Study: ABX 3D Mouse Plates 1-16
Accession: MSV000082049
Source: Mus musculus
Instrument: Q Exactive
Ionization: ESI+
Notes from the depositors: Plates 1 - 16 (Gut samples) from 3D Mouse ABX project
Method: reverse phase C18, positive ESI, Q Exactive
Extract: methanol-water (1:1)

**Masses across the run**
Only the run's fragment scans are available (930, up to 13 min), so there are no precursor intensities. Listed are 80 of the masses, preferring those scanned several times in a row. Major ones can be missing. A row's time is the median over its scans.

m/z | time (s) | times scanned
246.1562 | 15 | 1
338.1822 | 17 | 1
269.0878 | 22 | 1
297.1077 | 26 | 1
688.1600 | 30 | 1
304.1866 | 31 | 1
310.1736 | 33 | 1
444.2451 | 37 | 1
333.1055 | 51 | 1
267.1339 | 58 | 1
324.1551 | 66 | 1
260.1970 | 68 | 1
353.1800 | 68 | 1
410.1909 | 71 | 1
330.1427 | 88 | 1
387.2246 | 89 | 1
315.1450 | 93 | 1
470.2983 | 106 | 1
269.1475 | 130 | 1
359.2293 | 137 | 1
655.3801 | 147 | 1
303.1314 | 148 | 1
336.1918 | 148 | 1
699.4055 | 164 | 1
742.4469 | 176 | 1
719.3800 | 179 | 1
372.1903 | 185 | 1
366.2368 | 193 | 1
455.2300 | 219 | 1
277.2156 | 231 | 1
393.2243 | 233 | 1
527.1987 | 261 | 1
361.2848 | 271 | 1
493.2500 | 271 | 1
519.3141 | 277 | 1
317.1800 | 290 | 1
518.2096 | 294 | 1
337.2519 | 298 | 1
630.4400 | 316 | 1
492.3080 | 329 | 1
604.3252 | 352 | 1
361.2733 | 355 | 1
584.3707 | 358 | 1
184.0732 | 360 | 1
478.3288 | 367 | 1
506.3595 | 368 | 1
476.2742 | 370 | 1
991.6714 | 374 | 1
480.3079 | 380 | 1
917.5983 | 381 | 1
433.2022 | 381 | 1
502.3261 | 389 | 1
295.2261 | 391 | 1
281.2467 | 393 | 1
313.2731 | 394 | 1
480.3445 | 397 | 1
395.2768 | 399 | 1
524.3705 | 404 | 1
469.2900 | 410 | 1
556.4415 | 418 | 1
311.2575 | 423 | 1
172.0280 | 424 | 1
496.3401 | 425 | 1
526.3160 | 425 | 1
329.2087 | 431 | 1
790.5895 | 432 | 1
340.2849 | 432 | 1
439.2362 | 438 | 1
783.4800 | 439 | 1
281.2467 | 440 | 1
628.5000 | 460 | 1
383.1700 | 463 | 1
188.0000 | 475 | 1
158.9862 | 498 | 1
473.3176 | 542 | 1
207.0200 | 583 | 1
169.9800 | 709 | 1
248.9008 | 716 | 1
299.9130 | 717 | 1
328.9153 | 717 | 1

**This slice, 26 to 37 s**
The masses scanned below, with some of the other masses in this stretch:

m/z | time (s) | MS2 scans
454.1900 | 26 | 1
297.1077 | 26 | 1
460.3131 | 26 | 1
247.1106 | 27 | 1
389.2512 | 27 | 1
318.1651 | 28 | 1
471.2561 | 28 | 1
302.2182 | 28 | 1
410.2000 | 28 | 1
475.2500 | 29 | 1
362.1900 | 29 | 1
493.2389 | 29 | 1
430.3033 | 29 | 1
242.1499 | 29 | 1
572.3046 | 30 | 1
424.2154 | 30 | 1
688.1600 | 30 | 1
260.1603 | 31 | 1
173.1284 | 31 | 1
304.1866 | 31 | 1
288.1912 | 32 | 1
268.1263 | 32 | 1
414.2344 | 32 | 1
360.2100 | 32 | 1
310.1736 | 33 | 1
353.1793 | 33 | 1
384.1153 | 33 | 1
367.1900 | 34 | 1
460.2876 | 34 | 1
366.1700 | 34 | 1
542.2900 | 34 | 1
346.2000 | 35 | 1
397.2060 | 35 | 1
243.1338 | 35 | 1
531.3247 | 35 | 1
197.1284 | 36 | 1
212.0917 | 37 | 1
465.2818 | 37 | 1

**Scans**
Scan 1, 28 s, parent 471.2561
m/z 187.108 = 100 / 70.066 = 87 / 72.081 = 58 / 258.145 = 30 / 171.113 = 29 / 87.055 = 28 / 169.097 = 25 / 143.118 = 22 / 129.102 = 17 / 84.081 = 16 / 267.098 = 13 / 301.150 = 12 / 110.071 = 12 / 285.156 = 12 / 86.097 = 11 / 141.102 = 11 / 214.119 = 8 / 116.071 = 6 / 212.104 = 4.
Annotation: C20H35N6O7+; most likely C20H34N6O7 as [M+H]+. No structure assigned. (p = 0.89). Class: Polypeptides.
Peaks:
- 70.066 = C4H8N+
- 72.081 = C4H10N+
- 84.081 = C5H10N+
- 86.097 = C5H12N+
- 87.055 = C3H7N2O+
- 110.071 = C5H8N3+
- 116.071 = C5H10NO2+
- 129.102 = C6H13N2O+
- 141.102 = C7H13N2O+
- 143.118 = C7H15N2O+
- 169.097 = C8H13N2O2+
- 171.113 = C8H15N2O2+
- 187.108 = C8H15N2O3+
- 212.104 = C9H14N3O3+
- 214.119 = C9H16N3O3+
- 258.145 = C11H20N3O4+
- 267.098 = C12H15N2O5+
- 285.156 = C12H21N4O4+
- 301.150 = C12H21N4O5+

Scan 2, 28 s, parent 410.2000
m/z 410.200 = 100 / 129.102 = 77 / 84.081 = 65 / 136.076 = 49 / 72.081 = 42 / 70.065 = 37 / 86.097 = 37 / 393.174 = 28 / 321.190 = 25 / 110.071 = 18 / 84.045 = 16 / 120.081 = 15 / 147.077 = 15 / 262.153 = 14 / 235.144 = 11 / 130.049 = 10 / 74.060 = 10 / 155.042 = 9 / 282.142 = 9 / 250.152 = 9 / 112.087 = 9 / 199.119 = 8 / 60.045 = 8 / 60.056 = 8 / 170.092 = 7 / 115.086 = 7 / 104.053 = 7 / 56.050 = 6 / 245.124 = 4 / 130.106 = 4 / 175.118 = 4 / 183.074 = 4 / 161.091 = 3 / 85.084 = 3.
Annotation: C16H29N5NaO6+; most likely C16H29N5O6 as [M+Na]+. No structure assigned. This scan alone may not settle the call. (p = 0.89).
Peaks:
- 56.050 = C3H6N+
- 60.045 = C2H6NO+
- 70.065 = C4H8N+
- 72.081 = C4H10N+
- 74.060 = C3H8NO+
- 84.045 = C4H6NO+
- 84.081 = C5H10N+
- 86.097 = C5H12N+
- 110.071 = C5H8N3+
- 112.087 = C5H10N3+
- 115.086 = C5H11N2O+
- 120.081 = C8H10N+
- 129.102 = C6H13N2O+
- 130.049 = C5H8NO3+
- 136.076 = C8H10NO+
- 147.077 = C5H11N2O3+
- 155.042 = C4H8N2NaO3+
- 170.092 = C7H12N3O2+
- 175.118 = C6H15N4O2+
- 183.074 = C6H12N2NaO3+
- 199.119 = C8H15N4O2+
- 235.144 = C13H19N2O2+
- 250.152 = C8H20N5O4+
- 262.153 = C12H21N3NaO2+
- 321.190 = C14H26N4NaO3+
- 393.174 = C16H26N4NaO6+
- 410.200 = C16H29N5NaO6+ precursor

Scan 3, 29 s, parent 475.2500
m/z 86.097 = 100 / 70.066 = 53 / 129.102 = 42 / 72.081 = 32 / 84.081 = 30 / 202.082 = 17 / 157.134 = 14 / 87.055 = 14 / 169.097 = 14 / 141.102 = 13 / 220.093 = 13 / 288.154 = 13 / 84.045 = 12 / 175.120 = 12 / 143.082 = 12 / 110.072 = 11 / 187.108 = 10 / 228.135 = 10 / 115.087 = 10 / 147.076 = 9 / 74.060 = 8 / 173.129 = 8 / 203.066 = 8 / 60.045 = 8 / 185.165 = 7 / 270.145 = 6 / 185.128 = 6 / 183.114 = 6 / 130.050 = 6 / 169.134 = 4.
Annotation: C19H35N6O8+; most likely C19H34N6O8 as [M+H]+. No structure assigned. This scan alone may not settle the call. (p = 0.91).
Peaks:
- 60.045 = C2H6NO+
- 70.066 = C4H8N+
- 72.081 = C4H10N+
- 74.060 = C3H8NO+
- 84.045 = C4H6NO+
- 84.081 = C5H10N+
- 86.097 = C5H12N+
- 87.055 = C3H7N2O+
- 110.072 = C5H8N3+
- 115.087 = C5H11N2O+
- 129.102 = C6H13N2O+
- 130.050 = C5H8NO3+
- 141.102 = C7H13N2O+
- 143.082 = C6H11N2O2+
- 147.076 = C5H11N2O3+
- 157.134 = C8H17N2O+
- 169.097 = C8H13N2O2+
- 169.134 = C9H17N2O+
- 173.129 = C8H17N2O2+
- 175.120 = C6H15N4O2+
- 183.114 = C9H15N2O2+
- 185.128 = C9H17N2O2+
- 185.165 = C10H21N2O+
- 187.108 = C8H15N2O3+
- 202.082 = C7H12N3O4+
- 203.066 = C7H11N2O5+
- 220.093 = C7H14N3O5+
- 228.135 = C10H18N3O3+
- 270.145 = C12H20N3O4+

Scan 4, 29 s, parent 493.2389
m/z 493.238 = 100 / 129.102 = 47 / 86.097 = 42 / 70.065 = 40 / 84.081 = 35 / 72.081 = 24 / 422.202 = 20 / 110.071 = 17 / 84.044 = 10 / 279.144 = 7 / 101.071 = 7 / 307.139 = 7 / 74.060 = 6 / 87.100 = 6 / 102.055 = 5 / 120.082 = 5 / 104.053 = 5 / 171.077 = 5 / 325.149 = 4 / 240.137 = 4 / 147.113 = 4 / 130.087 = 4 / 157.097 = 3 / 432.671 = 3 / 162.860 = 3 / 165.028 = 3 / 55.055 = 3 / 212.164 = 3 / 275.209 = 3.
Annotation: Appears at about the same time as scan 1, and together they fit one molecule, C20H34N6O7, as [M+H]+ there and [M+Na]+ here. The ion is then C20H34N6NaO7+.
Peaks:
- 55.055 = C4H7+
- 70.065 = C4H8N+
- 72.081 = C4H10N+
- 74.060 = C3H8NO+
- 84.044 = C4H6NO+
- 84.081 = C5H10N+
- 86.097 = C5H12N+
- 101.071 = C4H9N2O+
- 102.055 = C4H8NO2+
- 110.071 = C5H8N3+
- 120.082 = C8H10N+
- 129.102 = C6H13N2O+
- 130.087 = C6H12NO2+
- 147.113 = C6H15N2O2+
- 157.097 = C7H13N2O2+
- 171.077 = C7H11N2O3+
- 240.137 = C14H19NNaO+
- 325.149 = C12H22N4NaO5+
- 493.238 = C20H34N6NaO7+ precursor

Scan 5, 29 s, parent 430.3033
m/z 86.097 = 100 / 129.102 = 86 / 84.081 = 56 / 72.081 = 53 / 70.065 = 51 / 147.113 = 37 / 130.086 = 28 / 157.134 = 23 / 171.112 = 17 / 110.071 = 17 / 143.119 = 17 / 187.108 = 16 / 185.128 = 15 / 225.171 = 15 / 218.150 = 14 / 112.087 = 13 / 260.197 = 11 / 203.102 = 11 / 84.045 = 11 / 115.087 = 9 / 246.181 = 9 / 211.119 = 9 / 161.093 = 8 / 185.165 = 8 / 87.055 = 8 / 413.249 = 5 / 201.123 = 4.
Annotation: [M+H]+ of C20H39N5O5; a weak lead is CCC(C)C(N)C(=O)NC(C(=O)NC(C)C(=O)NC(CCCCN)C(=O)O)C(C)C or something close to it. (p = 0.52).
Peaks:
- 70.065 = C4H8N+
- 72.081 = C4H10N+
- 84.045 = C4H6NO+
- 84.081 = C5H10N+
- 86.097 = C5H12N+
- 87.055 = C3H7N2O+
- 110.071 = C5H8N3+
- 112.087 = C5H10N3+
- 115.087 = C5H11N2O+
- 129.102 = C6H13N2O+
- 130.086 = C6H12NO2+
- 143.119 = C7H15N2O+
- 147.113 = C6H15N2O2+
- 157.134 = C8H17N2O+
- 161.093 = C6H13N2O3+
- 171.112 = C8H15N2O2+
- 185.128 = C9H17N2O2+
- 185.165 = C10H21N2O+
- 187.108 = C8H15N2O3+
- 201.123 = C9H17N2O3+
- 203.102 = C8H15N2O4+
- 211.119 = C9H15N4O2+
- 218.150 = C9H20N3O3+
- 225.171 = C11H21N4O+
- 246.181 = C11H24N3O3+
- 260.197 = C12H26N3O3+

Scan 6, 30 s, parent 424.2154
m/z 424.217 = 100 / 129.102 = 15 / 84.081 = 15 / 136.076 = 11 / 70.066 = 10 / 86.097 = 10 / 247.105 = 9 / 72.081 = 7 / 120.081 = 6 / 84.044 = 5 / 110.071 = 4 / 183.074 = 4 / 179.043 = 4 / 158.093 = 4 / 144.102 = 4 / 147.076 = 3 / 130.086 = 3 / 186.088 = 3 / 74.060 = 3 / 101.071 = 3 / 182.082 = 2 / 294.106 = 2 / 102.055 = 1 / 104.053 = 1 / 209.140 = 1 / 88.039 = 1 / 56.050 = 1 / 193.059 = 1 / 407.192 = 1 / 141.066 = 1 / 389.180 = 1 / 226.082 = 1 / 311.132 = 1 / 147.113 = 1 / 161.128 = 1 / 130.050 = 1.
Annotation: Best ion formula, uncertain: C17H31N5NaO6+. (p = 0.67).
Peaks:
- 56.050 = C3H6N+
- 70.066 = C4H8N+
- 72.081 = C4H10N+
- 74.060 = C3H8NO+
- 84.044 = C4H6NO+
- 84.081 = C5H10N+
- 86.097 = C5H12N+
- 88.039 = C3H6NO2+
- 101.071 = C4H9N2O+
- 102.055 = C4H8NO2+
- 110.071 = C5H8N3+
- 120.081 = C8H10N+
- 129.102 = C6H13N2O+
- 130.050 = C5H8NO3+
- 130.086 = C6H12NO2+
- 136.076 = C8H10NO+
- 141.066 = C6H9N2O2+
- 144.102 = C7H14NO2+
- 147.076 = C5H11N2O3+
- 147.113 = C6H15N2O2+
- 158.093 = C6H12N3O2+
- 161.128 = C7H17N2O2+
- 179.043 = C6H8N2NaO3+
- 182.082 = C9H12NO3+
- 183.074 = C6H12N2NaO3+
- 186.088 = C7H12N3O3+
- 193.059 = C7H10N2NaO3+
- 209.140 = C10H17N4O+
- 226.082 = C9H12N3O4+
- 247.105 = C11H16N2NaO3+
- 294.106 = C11H17N3NaO5+
- 311.132 = C11H20N4NaO5+
- 407.192 = C17H28N4NaO6+
- 424.217 = C17H31N5NaO6+ precursor

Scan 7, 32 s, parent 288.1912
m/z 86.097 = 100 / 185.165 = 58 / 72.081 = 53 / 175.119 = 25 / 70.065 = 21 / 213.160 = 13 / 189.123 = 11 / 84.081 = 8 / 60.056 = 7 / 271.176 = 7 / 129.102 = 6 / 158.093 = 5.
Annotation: [M+H]+ of C13H25N3O4; a weak lead is Ile-Val-Gly, CCC(C)C(N)C(=O)NC(C(=O)NCC(=O)O)C(C)C or something close to it. (p = 0.51). Class: Polypeptides.
Peaks:
- 70.065 = C4H8N+
- 72.081 = C4H10N+
- 84.081 = C5H10N+
- 86.097 = C5H12N+
- 129.102 = C6H13N2O+
- 158.093 = C6H12N3O2+
- 185.165 = C10H21N2O+
- 189.123 = C8H17N2O3+
- 213.160 = C11H21N2O2+
Chance of each structure for C13H25N3O4 [M+H]+:
- Ile-Val-Gly, CCC(C)C(N)C(=O)NC(C(=O)NCC(=O)O)C(C)C, p=43%
- Val-Ile-Gly, CCC(C)C(NC(=O)C(N)C(C)C)C(=O)NCC(=O)O, p=4%
- none of these, p=53%

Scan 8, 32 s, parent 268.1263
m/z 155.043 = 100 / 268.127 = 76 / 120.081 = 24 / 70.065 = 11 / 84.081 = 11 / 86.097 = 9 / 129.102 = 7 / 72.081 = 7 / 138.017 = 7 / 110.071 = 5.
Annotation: C10H19N3NaO4+; most likely C10H19N3O4 as [M+Na]+. No structure assigned. (p = 0.82). Class: Carboxylic acids and derivatives.
Peaks:
- 70.065 = C4H8N+
- 72.081 = C4H10N+
- 84.081 = C5H10N+
- 86.097 = C5H12N+
- 110.071 = C5H8N3+
- 120.081 = C8H10N+
- 129.102 = C6H13N2O+
- 138.017 = C4H5NNaO3+
- 155.043 = C4H8N2NaO3+
- 268.127 = C10H19N3NaO4+ precursor

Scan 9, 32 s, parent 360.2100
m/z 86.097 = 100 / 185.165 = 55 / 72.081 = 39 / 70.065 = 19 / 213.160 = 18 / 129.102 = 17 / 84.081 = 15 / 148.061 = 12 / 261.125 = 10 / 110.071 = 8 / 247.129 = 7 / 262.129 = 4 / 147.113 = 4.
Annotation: Low-mass fragments fit 129.102 C6H13N2O+, 110.071 C5H8N3+, 86.097 C5H12N+, 84.081 C5H10N+, 72.081 C4H10N+, 70.065 C4H8N+. Often a marker: 86.097 (leucine or isoleucine immonium), 84.081 (lysine or pipecolate immonium), 70.065 (proline immonium); isomers are possible.

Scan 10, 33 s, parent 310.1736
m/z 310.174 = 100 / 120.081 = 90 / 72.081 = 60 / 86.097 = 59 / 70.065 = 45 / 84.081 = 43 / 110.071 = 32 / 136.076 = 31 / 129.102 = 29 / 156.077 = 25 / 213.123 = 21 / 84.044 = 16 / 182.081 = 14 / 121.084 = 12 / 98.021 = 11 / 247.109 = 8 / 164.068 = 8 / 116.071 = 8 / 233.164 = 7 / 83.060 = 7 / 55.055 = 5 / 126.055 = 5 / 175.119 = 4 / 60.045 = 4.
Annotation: Comes out with scan 7, and the two masses fit one molecule, C13H25N3O4, as [M+H]+ there and [M+Na]+ here. That would make the ion C13H25N3NaO4+.
Peaks:
- 55.055 = C4H7+
- 60.045 = C2H6NO+
- 70.065 = C4H8N+
- 72.081 = C4H10N+
- 83.060 = C4H7N2+
- 84.044 = C4H6NO+
- 84.081 = C5H10N+
- 86.097 = C5H12N+
- 98.021 = C2H5NNaO2+
- 110.071 = C5H8N3+
- 116.071 = C5H10NO2+
- 120.081 = C8H10N+
- 126.055 = C6H8NO2+
- 129.102 = C6H13N2O+
- 136.076 = C8H10NO+
- 156.077 = C6H10N3O2+
- 164.068 = C7H11NNaO2+
- 182.081 = C9H12NO3+
- 213.123 = C10H17N2O3+
- 233.164 = C12H22N2NaO+
- 310.174 = C13H25N3NaO4+ precursor

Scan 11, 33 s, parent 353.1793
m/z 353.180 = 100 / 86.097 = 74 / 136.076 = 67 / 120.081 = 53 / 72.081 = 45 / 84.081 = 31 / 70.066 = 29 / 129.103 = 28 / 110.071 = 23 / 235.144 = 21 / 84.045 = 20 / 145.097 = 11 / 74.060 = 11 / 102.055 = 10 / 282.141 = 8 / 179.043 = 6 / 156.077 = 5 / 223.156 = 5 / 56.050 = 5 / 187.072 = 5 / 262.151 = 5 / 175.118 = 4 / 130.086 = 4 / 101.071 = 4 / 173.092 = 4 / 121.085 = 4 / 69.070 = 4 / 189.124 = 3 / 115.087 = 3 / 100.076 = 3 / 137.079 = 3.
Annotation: C14H26N4NaO5+; most likely C14H26N4O5 as [M+Na]+. No structure assigned. Another ion of the same compound would help confirm this. (p = 0.87).
Peaks:
- 56.050 = C3H6N+
- 69.070 = C5H9+
- 70.066 = C4H8N+
- 72.081 = C4H10N+
- 74.060 = C3H8NO+
- 84.045 = C4H6NO+
- 84.081 = C5H10N+
- 86.097 = C5H12N+
- 100.076 = C5H10NO+
- 101.071 = C4H9N2O+
- 102.055 = C4H8NO2+
- 110.071 = C5H8N3+
- 115.087 = C5H11N2O+
- 120.081 = C8H10N+
- 129.103 = C6H13N2O+
- 130.086 = C6H12NO2+
- 136.076 = C8H10NO+
- 145.097 = C6H13N2O2+
- 156.077 = C6H10N3O2+
- 173.092 = C7H13N2O3+
- 175.118 = C6H15N4O2+
- 179.043 = C6H8N2NaO3+
- 187.072 = C7H11N2O4+
- 189.124 = C8H17N2O3+
- 223.156 = C11H19N4O+
- 235.144 = C13H19N2O2+
- 353.180 = C14H26N4NaO5+ precursor

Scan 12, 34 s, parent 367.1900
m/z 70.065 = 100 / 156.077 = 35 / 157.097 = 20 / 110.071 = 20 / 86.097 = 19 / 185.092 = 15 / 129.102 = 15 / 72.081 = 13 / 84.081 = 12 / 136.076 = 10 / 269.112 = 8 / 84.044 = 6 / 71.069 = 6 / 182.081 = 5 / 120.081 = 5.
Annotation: Low-mass fragments fit 157.097 C7H13N2O2+, 156.077 C6H10N3O2+, 136.076 C8H10NO+, 129.102 C6H13N2O+, 120.081 C8H10N+, 110.071 C5H8N3+, 86.097 C5H12N+, 84.081 C5H10N+, 84.044 C4H6NO+, 72.081 C4H10N+, 70.065 C4H8N+. Often a marker: 110.071 (histidine immonium), 86.097 (leucine or isoleucine immonium), 70.065 (proline immonium); isomers are possible.

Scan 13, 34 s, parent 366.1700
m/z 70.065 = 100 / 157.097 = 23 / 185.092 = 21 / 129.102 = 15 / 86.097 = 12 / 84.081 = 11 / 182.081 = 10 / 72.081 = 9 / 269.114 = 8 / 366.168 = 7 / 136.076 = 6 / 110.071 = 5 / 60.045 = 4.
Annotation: Ranked ion formulas (unconfirmed): C14H28N3O6S+ 0.11. Low-mass fragments fit 157.097 C7H13N2O2+, 136.076 C8H10NO+, 129.102 C6H13N2O+, 110.071 C5H8N3+, 86.097 C5H12N+, 84.081 C5H10N+, 72.081 C4H10N+, 70.065 C4H8N+. Often a marker: 70.065 (proline immonium); isomers are possible.

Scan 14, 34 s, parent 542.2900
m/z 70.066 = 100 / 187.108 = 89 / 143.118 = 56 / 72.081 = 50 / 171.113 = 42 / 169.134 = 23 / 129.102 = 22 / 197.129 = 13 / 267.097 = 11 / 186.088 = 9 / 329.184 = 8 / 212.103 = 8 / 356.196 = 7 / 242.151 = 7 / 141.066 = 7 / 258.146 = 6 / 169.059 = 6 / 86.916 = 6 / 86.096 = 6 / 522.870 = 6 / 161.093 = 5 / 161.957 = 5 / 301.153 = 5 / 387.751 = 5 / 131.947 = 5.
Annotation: Best ion formula, uncertain: C23H40N7O8+. This scan alone may not settle the call. (p = 0.73).
Peaks:
- 70.066 = C4H8N+
- 72.081 = C4H10N+
- 86.096 = C5H12N+
- 129.102 = C6H13N2O+
- 141.066 = C6H9N2O2+
- 143.118 = C7H15N2O+
- 161.093 = C6H13N2O3+
- 169.134 = C9H17N2O+
- 171.113 = C8H15N2O2+
- 186.088 = C7H12N3O3+
- 187.108 = C8H15N2O3+
- 197.129 = C10H17N2O2+
- 212.103 = C9H14N3O3+
- 242.151 = C11H20N3O3+
- 267.097 = C12H15N2O5+
- 356.196 = C20H26N3O3+

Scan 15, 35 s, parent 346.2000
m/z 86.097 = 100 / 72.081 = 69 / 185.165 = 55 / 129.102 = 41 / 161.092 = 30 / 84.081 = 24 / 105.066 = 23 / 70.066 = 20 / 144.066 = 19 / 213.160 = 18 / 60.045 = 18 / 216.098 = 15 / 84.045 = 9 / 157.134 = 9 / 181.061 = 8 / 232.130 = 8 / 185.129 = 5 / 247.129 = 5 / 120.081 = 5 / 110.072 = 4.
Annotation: Low-mass fragments fit 157.134 C8H17N2O+, 144.066 C6H10NO3+, 129.102 C6H13N2O+, 105.066 C3H9N2O2+, 86.097 C5H12N+, 84.081 C5H10N+, 84.045 C4H6NO+, 72.081 C4H10N+, 70.066 C4H8N+, 60.045 C2H6NO+. Often a marker: 86.097 (leucine or isoleucine immonium), 84.081 (lysine or pipecolate immonium), 70.066 (proline immonium); isomers are possible.

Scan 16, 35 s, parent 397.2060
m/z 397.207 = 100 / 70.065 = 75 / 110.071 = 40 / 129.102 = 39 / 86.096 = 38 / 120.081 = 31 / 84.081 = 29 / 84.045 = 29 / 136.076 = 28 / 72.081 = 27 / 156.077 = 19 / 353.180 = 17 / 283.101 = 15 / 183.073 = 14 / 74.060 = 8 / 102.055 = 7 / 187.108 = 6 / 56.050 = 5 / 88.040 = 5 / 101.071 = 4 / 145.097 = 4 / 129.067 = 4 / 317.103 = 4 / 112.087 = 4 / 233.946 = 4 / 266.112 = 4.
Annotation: Best ion formula, uncertain: C16H30N4NaO6+. (p = 0.62).
Peaks:
- 56.050 = C3H6N+
- 70.065 = C4H8N+
- 72.081 = C4H10N+
- 74.060 = C3H8NO+
- 84.045 = C4H6NO+
- 84.081 = C5H10N+
- 86.096 = C5H12N+
- 88.040 = C3H6NO2+
- 101.071 = C4H9N2O+
- 102.055 = C4H8NO2+
- 110.071 = C5H8N3+
- 112.087 = C5H10N3+
- 120.081 = C8H10N+
- 129.067 = C5H9N2O2+
- 129.102 = C6H13N2O+
- 136.076 = C8H10NO+
- 145.097 = C6H13N2O2+
- 156.077 = C6H10N3O2+
- 187.108 = C8H15N2O3+
- 266.112 = C10H17N3NaO4+
- 283.101 = C9H16N4NaO5+
- 353.180 = C14H26N4NaO5+
- 397.207 = C16H30N4NaO6+ precursor

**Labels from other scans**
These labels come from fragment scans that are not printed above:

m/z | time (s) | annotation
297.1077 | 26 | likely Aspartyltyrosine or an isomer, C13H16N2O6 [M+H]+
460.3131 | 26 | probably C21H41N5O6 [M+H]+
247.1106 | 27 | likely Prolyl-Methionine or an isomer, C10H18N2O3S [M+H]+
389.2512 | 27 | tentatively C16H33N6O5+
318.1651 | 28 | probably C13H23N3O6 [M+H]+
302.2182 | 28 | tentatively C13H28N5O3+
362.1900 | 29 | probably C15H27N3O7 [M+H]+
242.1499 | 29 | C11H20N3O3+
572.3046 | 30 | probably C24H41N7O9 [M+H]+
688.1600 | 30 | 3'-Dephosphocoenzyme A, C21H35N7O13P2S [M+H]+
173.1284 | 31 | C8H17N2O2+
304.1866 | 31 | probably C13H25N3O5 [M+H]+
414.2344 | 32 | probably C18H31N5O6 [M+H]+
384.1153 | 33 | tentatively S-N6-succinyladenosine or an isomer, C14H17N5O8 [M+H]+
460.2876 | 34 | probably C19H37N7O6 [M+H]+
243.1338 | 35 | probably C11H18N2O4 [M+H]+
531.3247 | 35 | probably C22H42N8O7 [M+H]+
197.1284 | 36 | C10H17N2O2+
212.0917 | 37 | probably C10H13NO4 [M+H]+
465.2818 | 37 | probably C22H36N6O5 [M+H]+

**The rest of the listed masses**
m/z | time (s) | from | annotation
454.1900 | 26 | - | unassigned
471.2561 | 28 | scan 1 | probably C20H34N6O7 [M+H]+
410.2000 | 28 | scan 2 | probably C16H29N5O6 [M+Na]+
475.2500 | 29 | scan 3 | probably C19H34N6O8 [M+H]+
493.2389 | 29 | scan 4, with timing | probably [M+Na]+ of the molecule that gives 471.2561 (C20H34N6O7)
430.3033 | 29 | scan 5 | tentatively CCC(C)C(N)C(=O)NC(C(=O)NC(C)C(=O)NC(CCCCN)C(=O)O)C(C)C or an isomer, C20H39N5O5 [M+H]+
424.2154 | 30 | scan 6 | tentatively C17H31N5NaO6+
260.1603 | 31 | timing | probably [M+NH4]+ of the molecule that gives 243.1338 (C11H18N2O4)
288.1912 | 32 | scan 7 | tentatively Ile-Val-Gly or an isomer, C13H25N3O4 [M+H]+
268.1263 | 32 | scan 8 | probably C10H19N3O4 [M+Na]+
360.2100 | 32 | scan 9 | unassigned
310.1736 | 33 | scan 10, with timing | probably [M+Na]+ of the molecule that gives 288.1912 (tentatively Ile-Val-Gly or an isomer)
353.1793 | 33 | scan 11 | probably C14H26N4O5 [M+Na]+
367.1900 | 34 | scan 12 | unassigned
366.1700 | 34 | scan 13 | unassigned
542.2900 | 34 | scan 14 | tentatively C23H40N7O8+
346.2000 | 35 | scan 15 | unassigned
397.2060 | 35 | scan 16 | tentatively C16H30N4NaO6+

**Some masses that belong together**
- At 28 s, 2 masses probably come from one molecule, C20H34N6O7: 471.2561 [M+H]+ and 493.2389 [M+Na]+.
- At 32 s, 2 masses probably come from one molecule, tentatively Ile-Val-Gly or an isomer (C13H25N3O4): 288.1912 [M+H]+ and 310.1736 [M+Na]+.
- At 35 s, 2 masses probably come from one molecule, C11H18N2O4: 243.1338 [M+H]+ and 260.1603 [M+NH4]+.